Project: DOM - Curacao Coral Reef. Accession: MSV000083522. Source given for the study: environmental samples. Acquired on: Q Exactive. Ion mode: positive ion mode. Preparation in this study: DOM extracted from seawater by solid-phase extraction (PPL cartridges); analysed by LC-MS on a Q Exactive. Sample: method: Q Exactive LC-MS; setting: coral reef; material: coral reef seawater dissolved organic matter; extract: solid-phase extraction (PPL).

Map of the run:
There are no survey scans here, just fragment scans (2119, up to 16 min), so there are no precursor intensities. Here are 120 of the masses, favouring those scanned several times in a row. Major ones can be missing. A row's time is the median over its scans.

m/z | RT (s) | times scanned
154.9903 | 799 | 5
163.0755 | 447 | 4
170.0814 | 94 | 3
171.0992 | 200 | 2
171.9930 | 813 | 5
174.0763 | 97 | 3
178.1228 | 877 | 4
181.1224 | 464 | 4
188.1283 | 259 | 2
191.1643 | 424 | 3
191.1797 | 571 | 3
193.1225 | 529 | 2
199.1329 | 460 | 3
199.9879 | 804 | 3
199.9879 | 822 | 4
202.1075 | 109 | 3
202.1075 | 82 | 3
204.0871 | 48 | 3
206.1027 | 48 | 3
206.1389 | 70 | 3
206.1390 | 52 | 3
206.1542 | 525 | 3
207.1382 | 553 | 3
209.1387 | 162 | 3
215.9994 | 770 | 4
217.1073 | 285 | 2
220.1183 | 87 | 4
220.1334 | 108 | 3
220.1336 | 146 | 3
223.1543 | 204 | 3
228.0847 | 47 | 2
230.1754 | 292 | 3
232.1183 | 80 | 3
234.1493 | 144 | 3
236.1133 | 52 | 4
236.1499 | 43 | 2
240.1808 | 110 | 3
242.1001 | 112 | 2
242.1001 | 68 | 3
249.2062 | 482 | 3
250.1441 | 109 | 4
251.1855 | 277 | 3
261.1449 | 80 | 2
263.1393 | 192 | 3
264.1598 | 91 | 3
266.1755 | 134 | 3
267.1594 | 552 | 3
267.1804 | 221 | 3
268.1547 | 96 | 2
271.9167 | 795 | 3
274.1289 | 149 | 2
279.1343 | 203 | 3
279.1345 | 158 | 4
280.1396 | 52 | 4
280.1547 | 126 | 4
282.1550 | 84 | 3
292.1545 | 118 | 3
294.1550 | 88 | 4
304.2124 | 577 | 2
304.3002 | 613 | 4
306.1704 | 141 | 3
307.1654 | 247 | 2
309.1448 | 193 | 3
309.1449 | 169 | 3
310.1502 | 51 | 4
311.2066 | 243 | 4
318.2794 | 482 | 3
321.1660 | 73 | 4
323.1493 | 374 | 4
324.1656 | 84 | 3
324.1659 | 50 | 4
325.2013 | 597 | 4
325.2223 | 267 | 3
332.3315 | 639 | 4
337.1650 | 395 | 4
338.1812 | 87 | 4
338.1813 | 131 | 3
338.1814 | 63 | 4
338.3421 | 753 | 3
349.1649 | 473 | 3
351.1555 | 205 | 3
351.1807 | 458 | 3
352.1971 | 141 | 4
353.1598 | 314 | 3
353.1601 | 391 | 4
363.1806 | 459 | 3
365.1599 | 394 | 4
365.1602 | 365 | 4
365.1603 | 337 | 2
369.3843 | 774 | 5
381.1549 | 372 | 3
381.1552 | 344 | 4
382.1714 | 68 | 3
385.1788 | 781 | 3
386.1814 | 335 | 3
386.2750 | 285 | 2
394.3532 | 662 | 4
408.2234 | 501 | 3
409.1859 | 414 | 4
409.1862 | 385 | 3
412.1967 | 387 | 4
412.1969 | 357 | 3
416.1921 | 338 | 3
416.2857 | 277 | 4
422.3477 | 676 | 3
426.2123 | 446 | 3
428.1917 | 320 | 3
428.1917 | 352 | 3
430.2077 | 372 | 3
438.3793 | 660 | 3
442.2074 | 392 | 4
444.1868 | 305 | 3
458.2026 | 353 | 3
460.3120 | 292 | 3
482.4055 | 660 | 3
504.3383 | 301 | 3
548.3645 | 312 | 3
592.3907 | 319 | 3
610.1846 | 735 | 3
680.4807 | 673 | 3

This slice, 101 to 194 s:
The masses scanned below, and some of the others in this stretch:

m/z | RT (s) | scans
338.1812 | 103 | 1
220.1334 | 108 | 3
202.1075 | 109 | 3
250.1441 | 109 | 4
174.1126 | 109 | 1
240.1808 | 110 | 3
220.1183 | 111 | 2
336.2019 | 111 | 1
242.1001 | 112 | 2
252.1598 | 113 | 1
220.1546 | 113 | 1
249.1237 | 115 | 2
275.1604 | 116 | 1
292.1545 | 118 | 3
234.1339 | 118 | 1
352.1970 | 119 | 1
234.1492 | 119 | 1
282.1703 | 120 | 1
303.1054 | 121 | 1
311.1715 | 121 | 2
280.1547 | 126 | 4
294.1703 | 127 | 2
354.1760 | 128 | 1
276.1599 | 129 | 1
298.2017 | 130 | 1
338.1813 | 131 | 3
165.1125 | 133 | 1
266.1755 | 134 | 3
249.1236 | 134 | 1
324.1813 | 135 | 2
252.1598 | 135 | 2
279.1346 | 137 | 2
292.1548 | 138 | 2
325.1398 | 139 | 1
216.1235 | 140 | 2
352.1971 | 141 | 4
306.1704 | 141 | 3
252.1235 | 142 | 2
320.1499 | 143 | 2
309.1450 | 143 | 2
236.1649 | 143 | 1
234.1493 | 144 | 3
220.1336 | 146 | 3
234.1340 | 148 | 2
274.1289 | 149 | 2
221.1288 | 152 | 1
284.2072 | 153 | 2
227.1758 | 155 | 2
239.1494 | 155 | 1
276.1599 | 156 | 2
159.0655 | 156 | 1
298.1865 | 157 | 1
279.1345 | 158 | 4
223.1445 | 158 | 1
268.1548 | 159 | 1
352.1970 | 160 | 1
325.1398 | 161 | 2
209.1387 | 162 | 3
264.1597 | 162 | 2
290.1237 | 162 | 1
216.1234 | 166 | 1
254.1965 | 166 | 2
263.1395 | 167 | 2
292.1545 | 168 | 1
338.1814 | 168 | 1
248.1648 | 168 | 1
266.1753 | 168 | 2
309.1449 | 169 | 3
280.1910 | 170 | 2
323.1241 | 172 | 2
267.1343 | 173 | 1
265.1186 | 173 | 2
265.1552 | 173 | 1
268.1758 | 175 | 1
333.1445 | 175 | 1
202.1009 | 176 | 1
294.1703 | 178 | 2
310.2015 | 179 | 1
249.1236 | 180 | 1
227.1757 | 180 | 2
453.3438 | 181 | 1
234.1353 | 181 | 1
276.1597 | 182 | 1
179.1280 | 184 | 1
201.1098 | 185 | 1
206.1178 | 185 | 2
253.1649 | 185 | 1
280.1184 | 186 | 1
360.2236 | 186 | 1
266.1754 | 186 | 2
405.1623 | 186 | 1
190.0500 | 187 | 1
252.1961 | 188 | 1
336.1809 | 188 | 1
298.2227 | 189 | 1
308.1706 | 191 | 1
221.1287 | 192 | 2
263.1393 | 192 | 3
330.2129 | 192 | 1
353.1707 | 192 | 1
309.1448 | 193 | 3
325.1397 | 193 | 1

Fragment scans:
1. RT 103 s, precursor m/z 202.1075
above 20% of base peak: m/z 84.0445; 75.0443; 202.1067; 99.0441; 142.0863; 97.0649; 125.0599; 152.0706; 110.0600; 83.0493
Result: Composition C9H16NO4+; not identified further. Estimated probability 1.00.
Annotated peaks:
202.1067 C9H16NO4+ (precursor)
152.0706 C8H10NO2+
142.0863 C7H12NO2+
125.0599 C7H9O2+
110.0600 C6H8NO+
99.0441 C5H7O2+
97.0649 C6H9O+
84.0445 C4H6NO+
83.0493 C5H7O+
75.0443 C3H7O2+

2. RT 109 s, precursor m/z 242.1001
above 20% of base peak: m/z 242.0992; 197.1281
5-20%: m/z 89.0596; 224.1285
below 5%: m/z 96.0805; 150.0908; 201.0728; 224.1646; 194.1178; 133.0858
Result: Composition C9H17NNaO5+; not identified further. This ion alone may not settle the call.

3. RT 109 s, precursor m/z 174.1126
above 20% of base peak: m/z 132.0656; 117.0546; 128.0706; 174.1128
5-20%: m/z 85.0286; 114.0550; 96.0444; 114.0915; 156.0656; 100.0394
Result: C8H16NO3+; most likely C8H15NO3 as [M+H]+. No structure assigned. Estimated probability 0.89.
Annotated peaks:
174.1128 C8H16NO3+ (precursor)
132.0656 C5H10NO3+
128.0706 C6H10NO2+
117.0546 C5H9O3+
114.0915 C6H12NO+
114.0550 C5H8NO2+
100.0394 C4H6NO2+
96.0444 C5H6NO+
85.0286 C4H5O2+

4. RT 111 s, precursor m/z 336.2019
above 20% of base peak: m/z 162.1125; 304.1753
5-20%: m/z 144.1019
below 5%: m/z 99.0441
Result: C15H30NO7+; most likely C15H29NO7 as [M+H]+. No structure assigned. Estimated probability 0.73.
Annotated peaks:
304.1753 C14H26NO6+
162.1125 C7H16NO3+
144.1019 C7H14NO2+
99.0441 C5H7O2+

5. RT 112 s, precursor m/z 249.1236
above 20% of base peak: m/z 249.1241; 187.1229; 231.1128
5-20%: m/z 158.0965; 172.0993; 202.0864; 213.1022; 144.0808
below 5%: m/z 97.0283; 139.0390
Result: C13H17N2O3+; most likely C13H16N2O3 as [M+H]+. No structure assigned. Estimated probability 0.87.
Annotated peaks:
249.1241 C13H17N2O3+ (precursor)
231.1128 C13H15N2O2+
213.1022 C13H13N2O+
202.0864 C12H12NO2+
187.1229 C12H15N2+
172.0993 C11H12N2+•
158.0965 C11H12N+
144.0808 C10H10N+
139.0390 C7H7O3+
97.0283 C5H5O2+

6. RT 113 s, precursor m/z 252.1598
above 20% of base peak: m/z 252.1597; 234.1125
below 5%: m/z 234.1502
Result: Composition C14H22NO3+; not identified further. This ion alone may not settle the call.

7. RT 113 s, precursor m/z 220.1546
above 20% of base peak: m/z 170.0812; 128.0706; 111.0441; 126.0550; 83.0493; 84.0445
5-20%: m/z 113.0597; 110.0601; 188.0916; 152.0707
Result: C10H22NO4+; most likely C10H21NO4 as [M+H]+. No structure assigned. Some main peaks are unassigned, so the spectrum may be mixed.

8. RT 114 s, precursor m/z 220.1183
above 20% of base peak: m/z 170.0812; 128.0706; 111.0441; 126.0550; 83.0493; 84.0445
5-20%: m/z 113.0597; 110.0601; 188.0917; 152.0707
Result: Composition C9H18NO5+; not identified further. Estimated probability 1.00. Class: Organooxygen compounds.
Annotated peaks:
188.0917 C8H14NO4+
170.0812 C8H12NO3+
152.0707 C8H10NO2+
128.0706 C6H10NO2+
126.0550 C6H8NO2+
113.0597 C6H9O2+
111.0441 C6H7O2+
110.0601 C6H8NO+
84.0445 C4H6NO+
83.0493 C5H7O+

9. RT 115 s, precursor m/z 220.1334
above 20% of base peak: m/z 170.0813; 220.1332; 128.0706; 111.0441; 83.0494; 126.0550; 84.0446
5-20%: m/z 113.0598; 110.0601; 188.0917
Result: C13H18NO2+; most likely C13H17NO2 as [M+H]+. No structure assigned. Estimated probability 0.79.
Annotated peaks:
220.1332 C13H18NO2+ (precursor)
128.0706 C6H10NO2+
126.0550 C6H8NO2+
113.0598 C6H9O2+
111.0441 C6H7O2+
110.0601 C6H8NO+
84.0446 C4H6NO+
83.0494 C5H7O+

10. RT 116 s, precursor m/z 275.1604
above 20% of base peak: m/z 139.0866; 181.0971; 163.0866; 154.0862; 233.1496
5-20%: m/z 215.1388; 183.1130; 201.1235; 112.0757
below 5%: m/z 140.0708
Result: Composition C12H23N2O5+; not identified further. Estimated probability 0.95.
Annotated peaks:
233.1496 C10H21N2O4+
215.1388 C10H19N2O3+
201.1235 C9H17N2O3+
183.1130 C9H15N2O2+
181.0971 C9H13N2O2+
163.0866 C9H11N2O+
154.0862 C8H12NO2+
140.0708 C7H10NO2+
139.0866 C7H11N2O+
112.0757 C6H10NO+

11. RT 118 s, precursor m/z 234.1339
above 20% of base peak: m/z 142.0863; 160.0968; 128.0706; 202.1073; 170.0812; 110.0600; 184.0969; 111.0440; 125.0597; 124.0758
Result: Tentatively N-(4-hydroxy-2,5-dimethoxy-6-methyloxan-3-yl)acetamide, COC1OC(C)C(OC)C(O)C1NC(C)=O or a related isomer (C10H19NO5, [M+H]+). Estimated probability 0.50. Class: Organooxygen compounds.
Annotated peaks:
202.1073 C9H16NO4+
184.0969 C9H14NO3+
170.0812 C8H12NO3+
160.0968 C7H14NO3+
142.0863 C7H12NO2+
128.0706 C6H10NO2+
125.0597 C7H9O2+
124.0758 C7H10NO+
111.0440 C6H7O2+
110.0600 C6H8NO+

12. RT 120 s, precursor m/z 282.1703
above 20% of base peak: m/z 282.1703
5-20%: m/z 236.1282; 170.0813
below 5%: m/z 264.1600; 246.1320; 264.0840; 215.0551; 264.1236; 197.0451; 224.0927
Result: C15H24NO4+; most likely C15H23NO4 as [M+H]+. No structure assigned. Estimated probability 0.85.
Annotated peaks:
282.1703 C15H24NO4+ (precursor)
264.1600 C15H22NO3+
236.1282 C13H18NO3+
224.0927 C11H14NO4+
170.0813 C8H12NO3+

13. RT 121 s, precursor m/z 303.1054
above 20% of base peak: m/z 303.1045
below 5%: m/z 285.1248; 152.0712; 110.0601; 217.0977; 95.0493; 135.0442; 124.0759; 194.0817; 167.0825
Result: Best ion formula, uncertain: C11H20NaO8+. This ion alone may not settle the call.

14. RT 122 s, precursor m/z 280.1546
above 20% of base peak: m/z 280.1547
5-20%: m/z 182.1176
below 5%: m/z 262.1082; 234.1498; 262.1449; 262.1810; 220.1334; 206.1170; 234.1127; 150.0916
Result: Composition C15H22NO4+; not identified further. Estimated probability 0.98.
Annotated peaks:
280.1547 C15H22NO4+ (precursor)
234.1498 C14H20NO2+
234.1127 C13H16NO3+
220.1334 C13H18NO2+
206.1170 C12H16NO2+
182.1176 C10H16NO2+
150.0916 C9H12NO+

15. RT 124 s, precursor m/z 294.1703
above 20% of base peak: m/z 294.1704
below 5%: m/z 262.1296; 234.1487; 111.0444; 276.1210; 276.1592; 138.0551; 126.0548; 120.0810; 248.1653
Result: Best ion formula, uncertain: C16H24NO4+. Estimated probability 0.83.
Annotated peaks:
294.1704 C16H24NO4+ (precursor)
276.1592 C16H22NO3+
248.1653 C15H22NO2+
234.1487 C14H20NO2+
138.0551 C7H8NO2+
126.0548 C6H8NO2+
120.0810 C8H10N+
111.0444 C6H7O2+

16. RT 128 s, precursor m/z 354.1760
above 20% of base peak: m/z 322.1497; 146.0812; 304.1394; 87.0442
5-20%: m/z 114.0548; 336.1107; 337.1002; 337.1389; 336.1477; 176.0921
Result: C14H28NO9+; most likely C14H27NO9 as [M+H]+. No structure assigned. Estimated probability 0.88.
Annotated peaks:
322.1497 C13H24NO8+
304.1394 C13H22NO7+
176.0921 C7H14NO4+
146.0812 C6H12NO3+
114.0548 C5H8NO2+
87.0442 C4H7O2+

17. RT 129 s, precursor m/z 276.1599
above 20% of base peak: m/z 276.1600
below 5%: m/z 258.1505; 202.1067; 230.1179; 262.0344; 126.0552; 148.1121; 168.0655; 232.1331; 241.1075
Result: C16H22NO3+; most likely C16H21NO3 as [M+H]+. No structure assigned. Estimated probability 0.81.
Annotated peaks:
276.1600 C16H22NO3+ (precursor)
232.1331 C14H18NO2+
230.1179 C14H16NO2+
168.0655 C8H10NO3+
148.1121 C10H14N+
126.0552 C6H8NO2+
Chance of each structure for C16H21NO3 [M+H]+:
Annotine, CC12CC34C5CCCN3CC=CC4(O)C1CC5OC2=O, p=0.20
CC1CC23C4=C(O)C(=O)C(C1O)C2CCCN3CC=C4, p=0.05
CC1CC2C(=O)C(O)=C3C=CCN4CCCC2(O)C34C1, p=0.04
other, p=0.71

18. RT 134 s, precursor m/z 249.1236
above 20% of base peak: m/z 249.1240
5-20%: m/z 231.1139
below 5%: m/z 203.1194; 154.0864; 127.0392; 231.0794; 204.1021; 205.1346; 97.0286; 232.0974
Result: Composition C13H17N2O3+; not identified further.

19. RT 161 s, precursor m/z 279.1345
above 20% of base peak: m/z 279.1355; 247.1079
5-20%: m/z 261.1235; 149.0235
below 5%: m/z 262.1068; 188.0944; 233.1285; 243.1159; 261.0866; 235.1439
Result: Composition C14H19N2O4+; not identified further. Estimated probability 0.95.
Annotated peaks:
279.1355 C14H19N2O4+ (precursor)
262.1068 C14H16NO4+
261.1235 C14H17N2O3+
247.1079 C13H15N2O3+
235.1439 C13H19N2O2+
233.1285 C13H17N2O2+
188.0944 C11H12N2O+•
149.0235 C8H5O3+

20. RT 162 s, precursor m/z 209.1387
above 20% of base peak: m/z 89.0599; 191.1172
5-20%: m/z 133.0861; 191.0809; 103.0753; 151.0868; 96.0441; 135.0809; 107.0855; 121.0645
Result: C9H21O5+; most likely C9H20O5 as [M+H]+. No structure assigned. Estimated probability 0.95.
Annotated peaks:
133.0861 C6H13O3+
121.0645 C8H9O+
107.0855 C8H11+
103.0753 C5H11O2+
89.0599 C4H9O2+

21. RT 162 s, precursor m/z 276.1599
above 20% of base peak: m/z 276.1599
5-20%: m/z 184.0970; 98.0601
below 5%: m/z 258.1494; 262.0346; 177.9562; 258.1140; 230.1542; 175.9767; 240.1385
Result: Composition C16H22NO3+; not identified further. Estimated probability 0.99.
Annotated peaks:
276.1599 C16H22NO3+ (precursor)
258.1494 C16H20NO2+
240.1385 C16H18NO+
230.1542 C15H20NO+
184.0970 C9H14NO3+
98.0601 C5H8NO+

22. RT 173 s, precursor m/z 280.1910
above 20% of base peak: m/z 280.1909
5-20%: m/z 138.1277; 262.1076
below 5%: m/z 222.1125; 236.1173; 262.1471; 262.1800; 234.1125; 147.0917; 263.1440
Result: Best ion formula, uncertain: C16H26NO3+.

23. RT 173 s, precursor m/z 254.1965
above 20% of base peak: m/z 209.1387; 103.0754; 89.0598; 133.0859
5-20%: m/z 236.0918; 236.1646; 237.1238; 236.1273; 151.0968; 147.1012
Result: C11H28NO5+; most likely C11H24O5 as [M+NH4]+. No structure assigned. Estimated probability 0.84.
Annotated peaks:
209.1387 C9H21O5+
151.0968 C6H15O4+
133.0859 C6H13O3+
103.0754 C5H11O2+
89.0598 C4H9O2+

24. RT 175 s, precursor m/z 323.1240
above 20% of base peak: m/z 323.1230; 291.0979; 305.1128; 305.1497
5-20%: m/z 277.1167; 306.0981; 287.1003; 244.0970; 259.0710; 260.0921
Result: Best ion formula, uncertain: C15H19N2O6+. Estimated probability 0.53.
Annotated peaks:
323.1230 C15H19N2O6+ (precursor)
306.0981 C15H16NO6+
305.1128 C15H17N2O5+
291.0979 C14H15N2O5+
260.0921 C14H14NO4+
259.0710 C13H11N2O4+
244.0970 C14H14NO3+

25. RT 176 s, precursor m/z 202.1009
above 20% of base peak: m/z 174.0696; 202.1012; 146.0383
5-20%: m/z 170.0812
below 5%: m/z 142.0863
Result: C8H16N3OS+; most likely C8H15N3OS as [M+H]+. No structure assigned. Estimated probability 0.80.
Annotated peaks:
202.1012 C8H16N3OS+ (precursor)
174.0696 C6H12N3OS+
146.0383 C4H8N3OS+
Chance of each structure for C8H15N3OS [M+H]+:
CCN=c1sn(CC)c(=O)n1CC (in silico), p=0.07
CCn1c(=O)n(CC)n(CC)c1=S (in silico), p=0.04
other, p=0.89

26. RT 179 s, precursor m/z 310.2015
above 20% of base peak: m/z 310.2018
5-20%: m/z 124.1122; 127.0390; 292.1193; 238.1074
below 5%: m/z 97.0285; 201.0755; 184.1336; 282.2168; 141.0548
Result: Best ion formula, uncertain: C17H28NO4+. The call may need more than this one scan. Estimated probability 0.58.
Annotated peaks:
310.2018 C17H28NO4+ (precursor)
238.1074 C12H16NO4+
184.1336 C10H18NO2+
141.0548 C7H9O3+
127.0390 C6H7O3+
124.1122 C8H14N+
97.0285 C5H5O2+

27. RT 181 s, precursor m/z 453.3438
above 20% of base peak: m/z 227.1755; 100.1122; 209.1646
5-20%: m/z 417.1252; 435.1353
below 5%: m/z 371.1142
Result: Best ion formula, uncertain: C24H45N4O4+. Estimated probability 0.86.
Annotated peaks:
227.1755 C12H23N2O2+
209.1646 C12H21N2O+
100.1122 C6H14N+

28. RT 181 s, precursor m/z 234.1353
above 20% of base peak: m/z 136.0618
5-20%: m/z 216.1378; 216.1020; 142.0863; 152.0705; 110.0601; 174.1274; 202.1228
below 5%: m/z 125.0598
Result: Best ion formula, uncertain: C11H16N5O+. Estimated probability 0.55.
Annotated peaks:
136.0618 C5H6N5+
110.0601 C6H8NO+

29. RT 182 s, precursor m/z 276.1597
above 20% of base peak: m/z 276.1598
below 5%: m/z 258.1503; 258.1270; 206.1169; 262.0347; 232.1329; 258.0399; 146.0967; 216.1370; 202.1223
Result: Best ion formula, uncertain: C16H22NO3+.

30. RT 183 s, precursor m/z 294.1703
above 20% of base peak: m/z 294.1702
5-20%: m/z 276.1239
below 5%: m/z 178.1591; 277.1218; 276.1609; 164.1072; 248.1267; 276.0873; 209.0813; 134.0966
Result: Best ion formula, uncertain: C16H24NO4+. Estimated probability 0.81.
Annotated peaks:
294.1702 C16H24NO4+ (precursor)
209.0813 C11H13O4+
178.1591 C12H20N+
164.1072 C10H14NO+
134.0966 C9H12N+

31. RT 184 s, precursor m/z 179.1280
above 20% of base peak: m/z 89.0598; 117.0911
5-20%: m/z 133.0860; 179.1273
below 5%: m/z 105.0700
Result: [M+H]+ of C8H18O4; best candidate, uncertain: 2-[2-(2-Ethoxyethoxy)ethoxy]ethanol, CCOCCOCCOCCO. Estimated probability 0.60. Class: Organooxygen compounds.
Annotated peaks:
179.1273 C8H19O4+ (precursor)
133.0860 C6H13O3+
117.0911 C6H13O2+
89.0598 C4H9O2+
Chance of each structure for C8H18O4 [M+H]+:
2-[2-(2-Ethoxyethoxy)ethoxy]ethanol, CCOCCOCCOCCO, p=0.60
2-(2-(2-ethoxyethoxy)ethoxy)ethanol, COCCOCCOCCOC, p=0.10
other, p=0.30

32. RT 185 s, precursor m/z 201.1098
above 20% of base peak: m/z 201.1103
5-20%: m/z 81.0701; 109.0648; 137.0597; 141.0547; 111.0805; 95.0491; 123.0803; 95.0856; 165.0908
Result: Elutes with scan 31, and together they fit one molecule, C8H18O4, as [M+H]+ there and [M+Na]+ here. Going by this scan only: Small ions: 141.0547 C7H9O3+.

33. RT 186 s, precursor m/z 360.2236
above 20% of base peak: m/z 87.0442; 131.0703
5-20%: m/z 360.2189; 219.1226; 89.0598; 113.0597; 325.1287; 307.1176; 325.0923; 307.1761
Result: Best ion formula, uncertain: C14H34NO9+. This ion alone may not settle the call. Estimated probability 0.86.
Annotated peaks:
360.2189 C14H34NO9+ (precursor)
307.1761 C14H27O7+
131.0703 C6H11O3+
113.0597 C6H9O2+
89.0598 C4H9O2+
87.0442 C4H7O2+

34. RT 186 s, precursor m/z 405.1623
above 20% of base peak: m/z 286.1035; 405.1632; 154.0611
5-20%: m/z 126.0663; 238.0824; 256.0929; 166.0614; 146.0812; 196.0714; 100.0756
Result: Formula candidates: C15H25N4O9+ 0.61. The first would be C15H24N4O9 as [M+H]+. If C15H25N4O9+: peaks explained: 286.1035 C11H16N3O6+, 256.0929 C10H14N3O5+, 238.0824 C10H12N3O4+, 196.0714 C8H10N3O3+, 166.0614 C7H8N3O2+, 154.0611 C6H8N3O2+, 146.0812 C6H12NO3+, 126.0663 C5H8N3O+, 100.0756 C5H10NO+.

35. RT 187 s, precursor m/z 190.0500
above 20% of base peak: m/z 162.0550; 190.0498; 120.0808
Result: [M+H]+ of C10H7NO3; best candidate, uncertain: Kynurenic acid, O=C(O)c1cc(=O)c2ccccc2[nH]1. Estimated probability 0.61.
Annotated peaks:
190.0498 C10H8NO3+ (precursor)
162.0550 C9H8NO2+
Chance of each structure for C10H7NO3 [M+H]+:
Kynurenic acid, O=C(O)c1cc(=O)c2ccccc2[nH]1, p=0.61
8-hydroxy-2-quinolinecarboxylic acid, O=C(O)c1ccc2cccc(O)c2n1, p=0.05
other, p=0.34

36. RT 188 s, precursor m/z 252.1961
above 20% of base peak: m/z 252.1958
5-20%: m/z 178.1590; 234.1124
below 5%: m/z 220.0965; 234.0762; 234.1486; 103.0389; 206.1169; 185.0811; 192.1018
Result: Best ion formula, uncertain: C15H26NO2+. Estimated probability 0.72.
Annotated peaks:
252.1958 C15H26NO2+ (precursor)
178.1590 C12H20N+

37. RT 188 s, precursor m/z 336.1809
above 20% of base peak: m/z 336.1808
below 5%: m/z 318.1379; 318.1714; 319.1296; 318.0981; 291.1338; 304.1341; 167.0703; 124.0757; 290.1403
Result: C18H26NO5+; most likely C18H25NO5 as [M+H]+. No structure assigned.

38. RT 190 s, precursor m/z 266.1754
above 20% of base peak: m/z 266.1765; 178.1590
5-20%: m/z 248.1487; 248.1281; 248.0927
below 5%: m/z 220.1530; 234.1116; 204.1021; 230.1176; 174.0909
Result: Best ion formula, uncertain: C15H24NO3+.

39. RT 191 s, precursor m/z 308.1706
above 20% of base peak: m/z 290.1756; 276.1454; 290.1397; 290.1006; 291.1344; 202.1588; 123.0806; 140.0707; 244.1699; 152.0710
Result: Best ion formula, uncertain: C13H26NO7+. A better scan would help confirm this.

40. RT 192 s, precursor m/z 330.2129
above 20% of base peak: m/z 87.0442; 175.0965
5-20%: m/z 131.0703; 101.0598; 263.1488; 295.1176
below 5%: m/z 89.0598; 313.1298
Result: Best ion formula, uncertain: C13H32NO8+. This ion alone may not settle the call. Estimated probability 0.63.
Annotated peaks:
263.1488 C12H23O6+
175.0965 C8H15O4+
131.0703 C6H11O3+
101.0598 C5H9O2+
89.0598 C4H9O2+
87.0442 C4H7O2+

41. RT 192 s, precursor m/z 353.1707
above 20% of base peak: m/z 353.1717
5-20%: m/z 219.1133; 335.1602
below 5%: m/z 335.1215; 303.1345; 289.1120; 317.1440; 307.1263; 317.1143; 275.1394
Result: Mass differences fit H2O to 335.1602.

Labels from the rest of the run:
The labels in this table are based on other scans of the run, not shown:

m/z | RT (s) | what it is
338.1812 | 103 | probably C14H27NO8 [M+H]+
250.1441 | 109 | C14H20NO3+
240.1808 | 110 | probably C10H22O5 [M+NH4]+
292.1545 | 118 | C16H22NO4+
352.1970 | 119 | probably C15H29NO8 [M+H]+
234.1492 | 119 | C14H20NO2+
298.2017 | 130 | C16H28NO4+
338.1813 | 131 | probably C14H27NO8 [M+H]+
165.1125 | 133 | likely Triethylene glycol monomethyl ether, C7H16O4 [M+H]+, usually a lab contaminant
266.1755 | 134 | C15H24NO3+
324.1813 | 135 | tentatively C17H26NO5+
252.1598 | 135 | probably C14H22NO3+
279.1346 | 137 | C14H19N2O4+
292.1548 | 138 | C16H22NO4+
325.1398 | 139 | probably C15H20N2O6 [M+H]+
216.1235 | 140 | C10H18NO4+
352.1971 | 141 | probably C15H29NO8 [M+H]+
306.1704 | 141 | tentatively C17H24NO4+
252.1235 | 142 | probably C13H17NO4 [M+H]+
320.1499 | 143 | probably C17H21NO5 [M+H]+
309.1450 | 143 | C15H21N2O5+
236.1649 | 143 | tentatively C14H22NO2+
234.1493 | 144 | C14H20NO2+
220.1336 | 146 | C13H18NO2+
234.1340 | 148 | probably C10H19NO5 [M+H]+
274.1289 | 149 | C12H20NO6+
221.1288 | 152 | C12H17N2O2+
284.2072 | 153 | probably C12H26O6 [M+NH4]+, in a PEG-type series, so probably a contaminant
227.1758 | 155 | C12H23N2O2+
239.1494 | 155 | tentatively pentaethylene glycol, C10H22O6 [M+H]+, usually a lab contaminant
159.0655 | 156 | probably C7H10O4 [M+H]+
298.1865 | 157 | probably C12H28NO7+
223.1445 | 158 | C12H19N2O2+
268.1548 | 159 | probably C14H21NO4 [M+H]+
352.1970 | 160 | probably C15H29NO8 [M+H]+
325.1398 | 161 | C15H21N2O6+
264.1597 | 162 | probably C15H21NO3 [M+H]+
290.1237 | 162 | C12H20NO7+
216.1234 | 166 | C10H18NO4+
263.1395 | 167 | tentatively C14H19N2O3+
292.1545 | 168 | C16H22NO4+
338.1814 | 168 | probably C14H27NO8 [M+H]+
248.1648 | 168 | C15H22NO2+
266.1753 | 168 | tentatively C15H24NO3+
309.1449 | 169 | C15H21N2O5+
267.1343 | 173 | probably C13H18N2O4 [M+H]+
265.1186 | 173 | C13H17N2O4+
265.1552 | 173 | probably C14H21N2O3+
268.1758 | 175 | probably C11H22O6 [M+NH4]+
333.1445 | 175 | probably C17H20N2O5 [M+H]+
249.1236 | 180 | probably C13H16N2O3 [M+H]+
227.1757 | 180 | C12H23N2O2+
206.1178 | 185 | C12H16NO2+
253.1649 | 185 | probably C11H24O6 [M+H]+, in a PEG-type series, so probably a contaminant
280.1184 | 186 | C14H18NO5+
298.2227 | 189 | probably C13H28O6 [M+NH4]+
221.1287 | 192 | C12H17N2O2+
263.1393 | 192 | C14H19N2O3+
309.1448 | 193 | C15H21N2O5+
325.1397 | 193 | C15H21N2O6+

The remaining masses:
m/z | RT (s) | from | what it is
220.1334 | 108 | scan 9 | probably C13H17NO2 [M+H]+
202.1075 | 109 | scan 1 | C9H16NO4+
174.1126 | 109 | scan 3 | probably C8H15NO3 [M+H]+
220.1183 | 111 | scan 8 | C9H18NO5+
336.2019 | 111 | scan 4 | probably C15H29NO7 [M+H]+
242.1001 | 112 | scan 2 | probably C9H17NNaO5+
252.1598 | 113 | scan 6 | probably C14H22NO3+
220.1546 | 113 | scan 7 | probably C10H21NO4 [M+H]+ (the spectrum may be mixed)
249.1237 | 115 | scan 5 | probably C13H16N2O3 [M+H]+
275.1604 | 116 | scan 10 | C12H23N2O5+
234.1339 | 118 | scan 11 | tentatively N-(4-hydroxy-2,5-dimethoxy-6-methyloxan-3-yl)acetamide or an isomer, C10H19NO5 [M+H]+
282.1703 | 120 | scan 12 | probably C15H23NO4 [M+H]+
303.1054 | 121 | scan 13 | tentatively C11H20NaO8+
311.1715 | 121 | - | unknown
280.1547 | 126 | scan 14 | C15H22NO4+
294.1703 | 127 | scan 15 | tentatively C16H24NO4+
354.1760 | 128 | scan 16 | probably C14H27NO9 [M+H]+
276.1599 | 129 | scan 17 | probably C16H21NO3 [M+H]+
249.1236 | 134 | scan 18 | probably C13H17N2O3+
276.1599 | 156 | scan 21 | C16H22NO3+
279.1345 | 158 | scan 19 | C14H19N2O4+
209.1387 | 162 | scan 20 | probably C9H20O5 [M+H]+, in a PEG-type series, so probably a contaminant
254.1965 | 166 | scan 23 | probably C11H24O5 [M+NH4]+
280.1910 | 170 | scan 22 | tentatively C16H26NO3+
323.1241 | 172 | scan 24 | tentatively C15H19N2O6+
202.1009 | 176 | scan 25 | probably C8H15N3OS [M+H]+
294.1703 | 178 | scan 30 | tentatively C16H24NO4+
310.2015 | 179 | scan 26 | tentatively C17H28NO4+
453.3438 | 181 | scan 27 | tentatively C24H45N4O4+
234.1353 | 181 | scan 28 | tentatively C11H16N5O+
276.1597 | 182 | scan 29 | tentatively C16H22NO3+
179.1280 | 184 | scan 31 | tentatively 2-[2-(2-Ethoxyethoxy)ethoxy]ethanol, C8H18O4 [M+H]+, usually a lab contaminant
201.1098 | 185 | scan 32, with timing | probably [M+Na]+ of the molecule that gives 179.1280 (tentatively 2-[2-(2-Ethoxyethoxy)ethoxy]ethanol), usually a lab contaminant
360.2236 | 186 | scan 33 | tentatively C14H34NO9+
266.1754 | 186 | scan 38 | tentatively C15H24NO3+
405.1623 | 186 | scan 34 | unknown
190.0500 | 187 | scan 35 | tentatively Kynurenic acid, C10H7NO3 [M+H]+
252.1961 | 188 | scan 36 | tentatively C15H26NO2+
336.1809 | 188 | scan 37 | probably C18H25NO5 [M+H]+
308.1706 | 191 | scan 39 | tentatively C13H26NO7+
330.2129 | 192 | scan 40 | tentatively C13H32NO8+
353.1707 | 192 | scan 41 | unknown

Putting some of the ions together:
- At 184 s, 2 masses probably come from one molecule, tentatively 2-[2-(2-Ethoxyethoxy)ethoxy]ethanol (C8H18O4), usually a lab contaminant: 179.1280 [M+H]+ and 201.1098 [M+Na]+.